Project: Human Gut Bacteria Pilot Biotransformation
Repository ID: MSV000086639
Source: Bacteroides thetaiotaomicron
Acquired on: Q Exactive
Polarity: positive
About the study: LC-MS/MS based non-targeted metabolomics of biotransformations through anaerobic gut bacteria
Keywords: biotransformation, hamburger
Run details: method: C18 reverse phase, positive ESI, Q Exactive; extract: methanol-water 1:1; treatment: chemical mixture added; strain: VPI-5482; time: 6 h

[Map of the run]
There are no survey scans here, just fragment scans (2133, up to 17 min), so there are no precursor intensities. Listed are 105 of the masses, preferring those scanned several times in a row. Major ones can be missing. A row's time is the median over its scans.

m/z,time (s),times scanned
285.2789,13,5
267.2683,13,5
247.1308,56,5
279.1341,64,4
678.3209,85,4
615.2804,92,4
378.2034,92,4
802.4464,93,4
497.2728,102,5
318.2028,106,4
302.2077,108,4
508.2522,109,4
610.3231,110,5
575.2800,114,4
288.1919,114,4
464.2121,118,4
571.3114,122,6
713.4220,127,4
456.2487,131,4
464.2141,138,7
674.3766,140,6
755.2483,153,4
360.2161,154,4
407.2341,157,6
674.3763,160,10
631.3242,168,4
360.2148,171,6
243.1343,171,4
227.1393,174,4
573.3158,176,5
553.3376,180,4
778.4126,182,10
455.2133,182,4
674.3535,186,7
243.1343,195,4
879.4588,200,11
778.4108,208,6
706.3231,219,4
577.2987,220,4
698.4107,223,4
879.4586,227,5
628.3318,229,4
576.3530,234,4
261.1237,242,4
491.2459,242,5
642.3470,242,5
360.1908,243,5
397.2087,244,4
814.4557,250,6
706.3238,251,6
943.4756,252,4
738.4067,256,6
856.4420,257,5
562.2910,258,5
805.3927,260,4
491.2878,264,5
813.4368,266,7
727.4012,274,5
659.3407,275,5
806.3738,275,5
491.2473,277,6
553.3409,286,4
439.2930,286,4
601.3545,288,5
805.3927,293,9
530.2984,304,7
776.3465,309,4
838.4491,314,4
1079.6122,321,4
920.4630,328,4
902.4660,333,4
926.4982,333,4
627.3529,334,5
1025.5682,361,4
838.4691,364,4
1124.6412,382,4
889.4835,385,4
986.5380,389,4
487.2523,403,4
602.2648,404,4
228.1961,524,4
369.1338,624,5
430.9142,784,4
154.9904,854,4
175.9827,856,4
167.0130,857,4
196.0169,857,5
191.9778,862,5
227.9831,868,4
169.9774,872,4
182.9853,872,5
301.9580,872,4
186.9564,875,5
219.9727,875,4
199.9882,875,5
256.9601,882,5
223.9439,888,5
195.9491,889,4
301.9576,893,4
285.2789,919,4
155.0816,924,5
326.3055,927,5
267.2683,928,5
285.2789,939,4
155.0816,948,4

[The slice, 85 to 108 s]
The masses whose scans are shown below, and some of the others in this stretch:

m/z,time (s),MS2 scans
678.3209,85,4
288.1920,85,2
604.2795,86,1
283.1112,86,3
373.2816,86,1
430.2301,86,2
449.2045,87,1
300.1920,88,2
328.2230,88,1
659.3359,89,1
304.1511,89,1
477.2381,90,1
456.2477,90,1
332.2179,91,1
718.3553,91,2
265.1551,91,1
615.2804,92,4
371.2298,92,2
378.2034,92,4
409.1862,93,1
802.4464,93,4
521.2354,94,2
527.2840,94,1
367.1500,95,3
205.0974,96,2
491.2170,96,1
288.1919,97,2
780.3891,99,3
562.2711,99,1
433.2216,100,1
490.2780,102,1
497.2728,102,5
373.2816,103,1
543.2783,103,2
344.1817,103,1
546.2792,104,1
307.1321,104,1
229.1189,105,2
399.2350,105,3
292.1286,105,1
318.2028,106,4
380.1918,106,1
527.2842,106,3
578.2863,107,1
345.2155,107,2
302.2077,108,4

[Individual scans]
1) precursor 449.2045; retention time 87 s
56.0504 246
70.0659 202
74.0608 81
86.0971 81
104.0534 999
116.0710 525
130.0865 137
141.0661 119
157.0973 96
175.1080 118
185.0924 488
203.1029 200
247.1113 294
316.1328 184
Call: [M+H]+ of C18H32N4O7S; a weak lead is CSCCC(NC(=O)C(NC(=O)C(N)C(C)O)C(C)O)C(=O)N1CCCC1C(=O)O or something close to it. Estimated probability 0.56. Class: Carboxylic acids and derivatives.
Peaks:
  56.0504 C3H6N+
  70.0659 C4H8N+
  74.0608 C3H8NO+
  86.0971 C5H12N+
  104.0534 C4H10NS+
  116.0710 C5H10NO2+
  130.0865 C6H12NO2+
  141.0661 C6H9N2O2+
  157.0973 C7H13N2O2+
  175.1080 C7H15N2O3+
  185.0924 C8H13N2O3+
  203.1029 C8H15N2O4+
  247.1113 C10H19N2O3S+
  316.1328 C13H22N3O4S+ (loss of C5H11NO3)

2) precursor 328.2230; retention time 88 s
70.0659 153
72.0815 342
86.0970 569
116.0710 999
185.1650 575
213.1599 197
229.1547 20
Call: Ion C16H30N3O4+, likely [M+H]+ of C16H29N3O4; structure open. Estimated probability 0.99. Class: Carboxylic acids and derivatives.
Peaks:
  70.0659 C4H8N+
  72.0815 C4H10N+
  86.0970 C5H12N+
  116.0710 C5H10NO2+
  185.1650 C10H21N2O+ (loss of C6H9NO3)
  213.1599 C11H21N2O2+ (loss of C5H9NO2)
Chance of each structure for C16H29N3O4 [M+H]+:
  Ile-Val-Pro, CCC(C)C(N)C(=O)NC(C(=O)N1CCCC1C(=O)O)C(C)C: 0.10
  Val-Ile-Pro, CCC(C)C(NC(=O)C(N)C(C)C)C(=O)N1CCCC1C(=O)O: 0.08
  Leu-Val-Pro, CC(C)CC(N)C(=O)NC(C(=O)N1CCCC1C(=O)O)C(C)C: 0.06
  Val-Leu-Pro, CC(C)CC(NC(=O)C(N)C(C)C)C(=O)N1CCCC1C(=O)O: 0.04
  something else: 0.72

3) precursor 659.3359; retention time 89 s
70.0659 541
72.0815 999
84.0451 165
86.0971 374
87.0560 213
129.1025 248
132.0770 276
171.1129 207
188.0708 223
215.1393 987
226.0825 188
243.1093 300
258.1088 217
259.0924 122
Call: Best ion formula, uncertain: C27H47N8O11+. Estimated probability 0.69.
Peaks:
  70.0659 C4H8N+
  72.0815 C4H10N+
  84.0451 C4H6NO+
  86.0971 C5H12N+
  87.0560 C3H7N2O+
  129.1025 C6H13N2O+
  132.0770 C4H10N3O2+
  171.1129 C8H15N2O2+
  188.0708 C11H10NO2+
  215.1393 C10H19N2O3+
  226.0825 C9H12N3O4+
  243.1093 C9H15N4O4+
  258.1088 C10H16N3O5+
  259.0924 C10H15N2O6+

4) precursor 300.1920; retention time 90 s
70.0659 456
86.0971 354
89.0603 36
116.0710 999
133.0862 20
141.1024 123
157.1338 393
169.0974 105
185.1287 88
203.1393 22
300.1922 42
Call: [M+H]+ of C14H25N3O4; a weak lead is Ala-Ile-Pro, CCC(C)C(NC(=O)C(C)N)C(=O)N1CCCC1C(=O)O or something close to it. Estimated probability 0.50.
Peaks:
  70.0659 C4H8N+
  86.0971 C5H12N+
  116.0710 C5H10NO2+ (loss of C9H16N2O2)
  141.1024 C7H13N2O+ (loss of C7H13NO3)
  157.1338 C8H17N2O+ (loss of C6H9NO3)
  169.0974 C8H13N2O2+ (loss of C6H13NO2)
  185.1287 C9H17N2O2+ (loss of C5H9NO2)
  300.1922 precursor

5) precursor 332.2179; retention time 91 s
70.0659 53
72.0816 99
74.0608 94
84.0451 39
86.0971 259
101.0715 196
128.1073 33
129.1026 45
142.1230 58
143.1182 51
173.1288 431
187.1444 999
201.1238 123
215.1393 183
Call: Ion C15H30N3O5+, likely [M+H]+ of C15H29N3O5; structure open. Estimated probability 0.97.
Peaks:
  70.0659 C4H8N+
  72.0816 C4H10N+
  74.0608 C3H8NO+
  86.0971 C5H12N+
  101.0715 C4H9N2O+
  129.1026 C6H13N2O+
  142.1230 C8H16NO+ (loss of C7H14N2O4)
  143.1182 C7H15N2O+ (loss of C8H15NO4)
  173.1288 C8H17N2O2+ (loss of C7H13NO3)
  187.1444 C9H19N2O2+ (loss of C6H11NO3)
  201.1238 C9H17N2O3+ (loss of C6H13NO2)
  215.1393 C10H19N2O3+ (loss of C5H11NO2)
Chance of each structure for C15H29N3O5 [M+H]+:
  Thr-Val-Leu, CC(C)CC(NC(=O)C(NC(=O)C(N)C(C)O)C(C)C)C(=O)O: 0.20
  Thr-Val-Ile, CCC(C)C(NC(=O)C(NC(=O)C(N)C(C)O)C(C)C)C(=O)O: 0.14
  something else: 0.66

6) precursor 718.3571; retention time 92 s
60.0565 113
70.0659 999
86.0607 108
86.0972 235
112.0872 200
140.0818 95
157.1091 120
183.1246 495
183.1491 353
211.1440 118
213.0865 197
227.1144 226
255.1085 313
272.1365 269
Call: Ion C29H52N9O10S+, likely [M+H]+ of C29H51N9O10S; structure open. Estimated probability 0.89.
Peaks:
  70.0659 C4H8N+
  86.0607 C4H8NO+
  86.0972 C5H12N+
  112.0872 C5H10N3+
  140.0818 C6H10N3O+
  157.1091 C6H13N4O+
  183.1246 C8H15N4O+
  183.1491 C10H19N2O+
  211.1440 C11H19N2O2+
  213.0865 C9H13N2O4+
  227.1144 C9H15N4O3+

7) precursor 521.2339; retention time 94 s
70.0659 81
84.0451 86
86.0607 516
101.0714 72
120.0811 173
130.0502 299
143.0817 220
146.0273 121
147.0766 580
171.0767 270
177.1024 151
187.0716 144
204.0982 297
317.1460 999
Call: Ion C23H33N6O8+, likely [M+H]+ of C23H32N6O8; structure open. Estimated probability 0.85.
Peaks:
  70.0659 C4H8N+
  84.0451 C4H6NO+
  86.0607 C4H8NO+
  101.0714 C4H9N2O+
  120.0811 C8H10N+
  130.0502 C5H8NO3+
  143.0817 C6H11N2O2+
  147.0766 C5H11N2O3+
  171.0767 C7H11N2O3+
  177.1024 C10H13N2O+
  187.0716 C7H11N2O4+
  204.0982 C7H14N3O4+
  317.1460 C12H21N4O6+
Chance of each structure for C23H32N6O8 [M+H]+:
  NCC(=O)NC(Cc1ccccc1)C(=O)N1CC(O)CC1C(=O)NCC(=O)NC(CCC(N)=O)C(=O)O (in silico): 0.21
  something else: 0.79

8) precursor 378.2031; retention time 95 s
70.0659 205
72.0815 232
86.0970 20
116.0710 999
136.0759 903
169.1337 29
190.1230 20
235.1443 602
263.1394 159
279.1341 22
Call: Ion C19H28N3O5+, likely [M+H]+ of C19H27N3O5; structure open. Estimated probability 1.00.
Peaks:
  70.0659 C4H8N+
  72.0815 C4H10N+
  116.0710 C5H10NO2+
  136.0759 C8H10NO+
  235.1443 C13H19N2O2+ (loss of C6H9NO3)
  263.1394 C14H19N2O3+ (loss of C5H9NO2)
Chance of each structure for C19H27N3O5 [M+H]+:
  Val-Tyr-Pro, CC(C)C(N)C(=O)NC(Cc1ccc(O)cc1)C(=O)N1CCCC1C(=O)O: 0.27
  Tyr-Val-Pro, CC(C)C(NC(=O)C(N)Cc1ccc(O)cc1)C(=O)N1CCCC1C(=O)O: 0.20
  something else: 0.53

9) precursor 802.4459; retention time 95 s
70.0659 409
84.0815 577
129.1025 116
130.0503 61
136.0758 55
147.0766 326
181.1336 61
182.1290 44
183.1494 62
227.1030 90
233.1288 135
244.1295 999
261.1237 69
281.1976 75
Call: [M+H]+ of C38H59N9O10; probably CC(NC(=O)C(N)CCCCN)C(=O)NC(C(=O)N1CCCC1C(=O)NC(Cc1ccc(O)cc1)C(=O)N1CCCC1C(=O)NC(CCC(N)=O)C(=O)O)C(C)C or a near isomer. Estimated probability 0.71.
Peaks:
  70.0659 C4H8N+
  84.0815 C5H10N+
  129.1025 C6H13N2O+
  130.0503 C5H8NO3+
  136.0758 C8H10NO+
  147.0766 C5H11N2O3+
  181.1336 C10H17N2O+
  182.1290 C9H16N3O+
  183.1494 C10H19N2O+
  227.1030 C10H15N2O4+
  233.1288 C13H17N2O2+
  244.1295 C10H18N3O4+
  261.1237 C14H17N2O3+

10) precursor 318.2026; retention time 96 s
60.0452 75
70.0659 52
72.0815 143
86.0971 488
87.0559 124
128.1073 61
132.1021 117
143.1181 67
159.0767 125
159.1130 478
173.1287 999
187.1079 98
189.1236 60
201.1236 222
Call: Ion C14H28N3O5+, likely [M+H]+ of C14H27N3O5; structure open. Estimated probability 0.98. Class: Carboxylic acids and derivatives.
Peaks:
  60.0452 C2H6NO+
  70.0659 C4H8N+
  72.0815 C4H10N+
  86.0971 C5H12N+
  87.0559 C3H7N2O+
  128.1073 C7H14NO+ (loss of C7H14N2O4)
  132.1021 C6H14NO2+ (loss of C8H14N2O3)
  143.1181 C7H15N2O+ (loss of C7H13NO4)
  159.0767 C6H11N2O3+ (loss of C8H17NO2)
  159.1130 C7H15N2O2+ (loss of C7H13NO3)
  173.1287 C8H17N2O2+ (loss of C6H11NO3)
  187.1079 C8H15N2O3+ (loss of C6H13NO2)
  189.1236 C8H17N2O3+ (loss of C6H11NO2)
  201.1236 C9H17N2O3+ (loss of C5H11NO2)
Chance of each structure for C14H27N3O5 [M+H]+:
  Ser-Val-Ile, CCC(C)C(NC(=O)C(NC(=O)C(N)CO)C(C)C)C(=O)O: 0.20
  Ser-Val-Leu, CC(C)CC(NC(=O)C(NC(=O)C(N)CO)C(C)C)C(=O)O: 0.15
  Ser-Leu-Val, CC(C)CC(NC(=O)C(N)CO)C(=O)NC(C(=O)O)C(C)C: 0.07
  something else: 0.58

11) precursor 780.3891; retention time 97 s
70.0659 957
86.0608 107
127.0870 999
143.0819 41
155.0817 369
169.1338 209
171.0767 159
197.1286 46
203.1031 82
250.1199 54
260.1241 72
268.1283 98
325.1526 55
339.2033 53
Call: Best ion formula, uncertain: C34H54N9O12+. Estimated probability 0.89. Class: Polypeptides.
Peaks:
  70.0659 C4H8N+
  86.0608 C4H8NO+
  127.0870 C6H11N2O+
  143.0819 C6H11N2O2+
  155.0817 C7H11N2O2+
  169.1338 C9H17N2O+
  171.0767 C7H11N2O3+
  197.1286 C10H17N2O2+
  203.1031 C8H15N2O4+
  250.1199 C12H16N3O3+
  260.1241 C10H18N3O5+

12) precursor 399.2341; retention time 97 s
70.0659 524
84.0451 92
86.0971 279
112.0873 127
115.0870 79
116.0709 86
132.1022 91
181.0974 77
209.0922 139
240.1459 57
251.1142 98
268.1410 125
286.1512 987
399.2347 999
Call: Reads as magnesium adduct ion (MgC18H35N2O6+). Estimated probability 0.51.

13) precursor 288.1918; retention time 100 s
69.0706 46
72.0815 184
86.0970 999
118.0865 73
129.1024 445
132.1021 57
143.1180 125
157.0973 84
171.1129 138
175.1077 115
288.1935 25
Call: [M+H]+ of C13H25N3O4; a weak lead is Ile-Gly-Val, CCC(C)C(N)C(=O)NCC(=O)NC(C(=O)O)C(C)C or something close to it. Estimated probability 0.57.
Peaks:
  69.0706 C5H9+
  72.0815 C4H10N+
  86.0970 C5H12N+
  118.0865 C5H12NO2+ (loss of C8H14N2O2)
  129.1024 C6H13N2O+ (loss of C7H13NO3)
  132.1021 C6H14NO2+ (loss of C7H12N2O2)
  143.1180 C7H15N2O+ (loss of C6H11NO3)
  157.0973 C7H13N2O2+ (loss of C6H13NO2)
  171.1129 C8H15N2O2+ (loss of C5H11NO2)
  175.1077 C7H15N2O3+ (loss of C6H11NO)
  288.1935 precursor

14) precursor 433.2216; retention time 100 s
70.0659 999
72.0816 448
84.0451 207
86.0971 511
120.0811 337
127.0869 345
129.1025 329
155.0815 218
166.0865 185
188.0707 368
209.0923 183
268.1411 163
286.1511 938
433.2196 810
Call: Ion C20H29N6O5+, likely [M+H]+ of C20H28N6O5; structure open. Estimated probability 0.82.
Peaks:
  70.0659 C4H8N+
  72.0816 C4H10N+
  84.0451 C4H6NO+
  86.0971 C5H12N+
  120.0811 C8H10N+
  127.0869 C6H11N2O+
  129.1025 C6H13N2O+
  155.0815 C7H11N2O2+
  166.0865 C9H12NO2+
  188.0707 C11H10NO2+
  209.0923 C10H13N2O3+
  268.1411 C11H18N5O3+ (loss of C9H11NO2)
  286.1511 C11H20N5O4+ (loss of C9H9NO)
  433.2196 precursor
Chance of each structure:
  N=C(N)NCCCC(NC(=O)C1CCC(=O)N1)C(=O)NC(Cc1ccccc1)C(=O)O as [M+H]+ (in silico): 0.16
  Glu-Arg-Phe, NC(N)=NCCCC(NC(=O)C(N)CCC(=O)O)C(=O)NC(Cc1ccccc1)C(=O)O as [M+H-H2O]+: 0.05
  something else: 0.79

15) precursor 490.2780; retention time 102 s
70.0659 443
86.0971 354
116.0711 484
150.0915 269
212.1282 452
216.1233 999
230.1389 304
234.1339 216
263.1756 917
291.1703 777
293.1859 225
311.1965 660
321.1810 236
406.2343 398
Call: Small ions: 150.0915 C9H12NO+, 116.0711 C5H10NO2+, 86.0971 C5H12N+, 70.0659 C4H8N+. Commonly read as 86.0971 (leucine or isoleucine immonium), 70.0659 (proline immonium), though other structures fit. No formula scored well. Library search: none.

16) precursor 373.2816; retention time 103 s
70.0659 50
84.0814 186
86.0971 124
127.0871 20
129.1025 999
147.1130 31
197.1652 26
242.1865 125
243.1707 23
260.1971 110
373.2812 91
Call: [M+H]+ of C18H36N4O4; a weak lead is Lys-Ile-Leu, CCC(C)C(NC(=O)C(N)CCCCN)C(=O)NC(CC(C)C)C(=O)O or something close to it. Estimated probability 0.52. Class: Polypeptides.
Peaks:
  70.0659 C4H8N+
  84.0814 C5H10N+
  86.0971 C5H12N+
  129.1025 C6H13N2O+
  242.1865 C12H24N3O2+ (loss of C6H13NO2)
  260.1971 C12H26N3O3+ (loss of C6H11NO)
  373.2812 precursor

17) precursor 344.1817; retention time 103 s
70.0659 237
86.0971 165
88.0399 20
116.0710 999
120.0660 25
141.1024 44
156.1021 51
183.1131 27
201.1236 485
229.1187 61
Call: [M+H]+ of C15H25N3O6; a weak lead is Asp-Ile-Pro, CCC(C)C(NC(=O)C(N)CC(=O)O)C(=O)N1CCCC1C(=O)O or something close to it. Estimated probability 0.58.
Peaks:
  70.0659 C4H8N+
  86.0971 C5H12N+
  116.0710 C5H10NO2+
  141.1024 C7H13N2O+
  156.1021 C8H14NO2+ (loss of C7H12N2O4)
  201.1236 C9H17N2O3+ (loss of C6H9NO3)
  229.1187 C10H17N2O4+ (loss of C5H9NO2)

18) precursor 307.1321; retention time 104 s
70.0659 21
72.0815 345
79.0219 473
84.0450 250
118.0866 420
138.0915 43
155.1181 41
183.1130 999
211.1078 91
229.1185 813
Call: Formula candidates: C12H23N2O5S+, score 0.64. The first would be C12H22N2O5S as [M+H]+. Assuming C12H23N2O5S+: fragment formulas: 229.1185 C10H17N2O4+, 211.1078 C10H15N2O3+, 183.1130 C9H15N2O2+, 155.1181 C8H15N2O+, 138.0915 C8H12NO+, 118.0866 C5H12NO2+, 84.0450 C4H6NO+, 79.0219 C2H7OS+, 72.0815 C4H10N+. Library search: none.

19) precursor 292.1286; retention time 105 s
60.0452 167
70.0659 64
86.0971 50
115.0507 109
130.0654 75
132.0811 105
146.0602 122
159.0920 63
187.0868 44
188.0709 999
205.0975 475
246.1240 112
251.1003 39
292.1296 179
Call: [M+H]+ of C14H17N3O4; probably NC(CO)C(=O)NC(Cc1c[nH]c2ccccc12)C(=O)O or a near isomer. Estimated probability 0.73. Class: Carboxylic acids and derivatives.
Peaks:
  60.0452 C2H6NO+
  70.0659 C4H8N+
  86.0971 C5H12N+
  115.0507 C4H7N2O2+ (loss of C10H11NO2)
  130.0654 C9H8N+ (loss of C5H10N2O4)
  132.0811 C9H10N+ (loss of C5H8N2O4)
  146.0602 C9H8NO+ (loss of C5H10N2O3)
  159.0920 C10H11N2+ (loss of C4H7NO4)
  187.0868 C11H11N2O+ (loss of C3H7NO3)
  188.0709 C11H10NO2+ (loss of C3H8N2O2)
  205.0975 C11H13N2O2+ (loss of C3H5NO2)
  246.1240 C13H16N3O2+ (loss of CH2O2)
  292.1296 precursor

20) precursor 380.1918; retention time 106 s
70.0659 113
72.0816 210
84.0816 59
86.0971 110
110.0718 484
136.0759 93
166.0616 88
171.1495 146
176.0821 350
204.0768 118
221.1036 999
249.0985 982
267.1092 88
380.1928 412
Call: Ion C17H26N5O5+, likely [M+H]+ of C17H25N5O5; structure open. Estimated probability 0.73.
Peaks:
  70.0659 C4H8N+
  72.0816 C4H10N+
  84.0816 C5H10N+
  86.0971 C5H12N+
  110.0718 C5H8N3+
  136.0759 C8H10NO+
  166.0616 C7H8N3O2+
  171.1495 C9H19N2O+
  176.0821 C9H10N3O+
  204.0768 C10H10N3O2+ (loss of C7H16N2O3)
  221.1036 C10H13N4O2+ (loss of C7H13NO3)
  249.0985 C11H13N4O3+ (loss of C6H13NO2)
  267.1092 C11H15N4O4+ (loss of C6H11NO)
  380.1928 precursor

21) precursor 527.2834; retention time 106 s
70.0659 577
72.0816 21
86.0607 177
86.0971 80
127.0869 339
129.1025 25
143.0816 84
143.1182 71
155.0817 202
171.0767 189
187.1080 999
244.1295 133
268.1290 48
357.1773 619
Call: Ion C23H39N6O8+, likely [M+H]+ of C23H38N6O8; structure open. Estimated probability 0.87.
Peaks:
  70.0659 C4H8N+
  86.0607 C4H8NO+
  86.0971 C5H12N+
  127.0869 C6H11N2O+
  143.0816 C6H11N2O2+
  143.1182 C7H15N2O+
  155.0817 C7H11N2O2+
  171.0767 C7H11N2O3+
  187.1080 C8H15N2O3+
  244.1295 C10H18N3O4+
  268.1290 C12H18N3O4+
  357.1773 C15H25N4O6+ (loss of C8H14N2O2)

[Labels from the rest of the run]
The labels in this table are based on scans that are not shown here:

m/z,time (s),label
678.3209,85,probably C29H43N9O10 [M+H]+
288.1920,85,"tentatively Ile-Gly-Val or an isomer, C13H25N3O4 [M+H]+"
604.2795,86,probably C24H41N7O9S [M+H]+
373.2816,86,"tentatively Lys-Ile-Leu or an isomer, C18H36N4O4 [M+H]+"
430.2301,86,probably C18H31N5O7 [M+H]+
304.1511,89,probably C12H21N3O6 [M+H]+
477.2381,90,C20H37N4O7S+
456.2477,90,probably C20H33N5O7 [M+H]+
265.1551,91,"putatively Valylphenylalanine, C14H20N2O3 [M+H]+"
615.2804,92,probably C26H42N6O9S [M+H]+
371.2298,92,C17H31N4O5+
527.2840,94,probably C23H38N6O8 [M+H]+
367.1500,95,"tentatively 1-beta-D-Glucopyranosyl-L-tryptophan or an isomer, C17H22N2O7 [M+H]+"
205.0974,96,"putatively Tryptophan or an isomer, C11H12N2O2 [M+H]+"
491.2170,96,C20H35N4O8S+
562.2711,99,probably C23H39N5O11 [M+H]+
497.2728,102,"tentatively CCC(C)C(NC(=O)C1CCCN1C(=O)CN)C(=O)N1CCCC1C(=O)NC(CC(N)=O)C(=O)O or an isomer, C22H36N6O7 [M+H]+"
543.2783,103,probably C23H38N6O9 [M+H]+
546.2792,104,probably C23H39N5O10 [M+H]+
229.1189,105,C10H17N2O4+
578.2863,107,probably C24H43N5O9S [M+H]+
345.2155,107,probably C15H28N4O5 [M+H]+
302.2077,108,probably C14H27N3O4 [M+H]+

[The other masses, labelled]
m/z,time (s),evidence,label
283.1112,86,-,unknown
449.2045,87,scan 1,"tentatively CSCCC(NC(=O)C(NC(=O)C(N)C(C)O)C(C)O)C(=O)N1CCCC1C(=O)O or an isomer, C18H32N4O7S [M+H]+"
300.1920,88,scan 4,"tentatively Ala-Ile-Pro or an isomer, C14H25N3O4 [M+H]+"
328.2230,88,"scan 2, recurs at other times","probably C16H29N3O4 [M+H]+ (perhaps background, or a peak's tail)"
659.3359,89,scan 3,tentatively C27H47N8O11+
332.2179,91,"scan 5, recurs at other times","probably C15H29N3O5 [M+H]+ (perhaps background, or a peak's tail)"
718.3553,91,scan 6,probably C29H51N9O10S [M+H]+
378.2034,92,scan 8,probably C19H27N3O5 [M+H]+
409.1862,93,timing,probably [2M+H]+ of the molecule that gives 205.0974 (putatively Tryptophan or an isomer)
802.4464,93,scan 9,"likely CC(NC(=O)C(N)CCCCN)C(=O)NC(C(=O)N1CCCC1C(=O)NC(Cc1ccc(O)cc1)C(=O)N1CCCC1C(=O)NC(CCC(N)=O)C(=O)O)C(C)C or an isomer, C38H59N9O10 [M+H]+"
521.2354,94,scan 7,probably C23H32N6O8 [M+H]+
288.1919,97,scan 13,"tentatively Ile-Gly-Val or an isomer, C13H25N3O4 [M+H]+"
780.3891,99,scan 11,tentatively C34H54N9O12+
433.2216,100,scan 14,probably C20H28N6O5 [M+H]+
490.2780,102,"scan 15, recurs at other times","unknown (perhaps background, or a peak's tail)"
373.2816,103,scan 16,"tentatively Lys-Ile-Leu or an isomer, C18H36N4O4 [M+H]+"
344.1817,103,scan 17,"tentatively Asp-Ile-Pro or an isomer, C15H25N3O6 [M+H]+"
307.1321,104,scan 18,unknown
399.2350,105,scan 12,probably a magnesium adduct ion
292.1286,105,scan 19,"likely NC(CO)C(=O)NC(Cc1c[nH]c2ccccc12)C(=O)O or an isomer, C14H17N3O4 [M+H]+"
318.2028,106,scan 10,probably C14H27N3O5 [M+H]+
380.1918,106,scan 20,probably C17H25N5O5 [M+H]+
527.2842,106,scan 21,probably C23H38N6O8 [M+H]+

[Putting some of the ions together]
- At 96 s, 2 masses probably come from one molecule, putatively Tryptophan or an isomer (C11H12N2O2): 205.0974 [M+H]+ and 409.1862 [2M+H]+.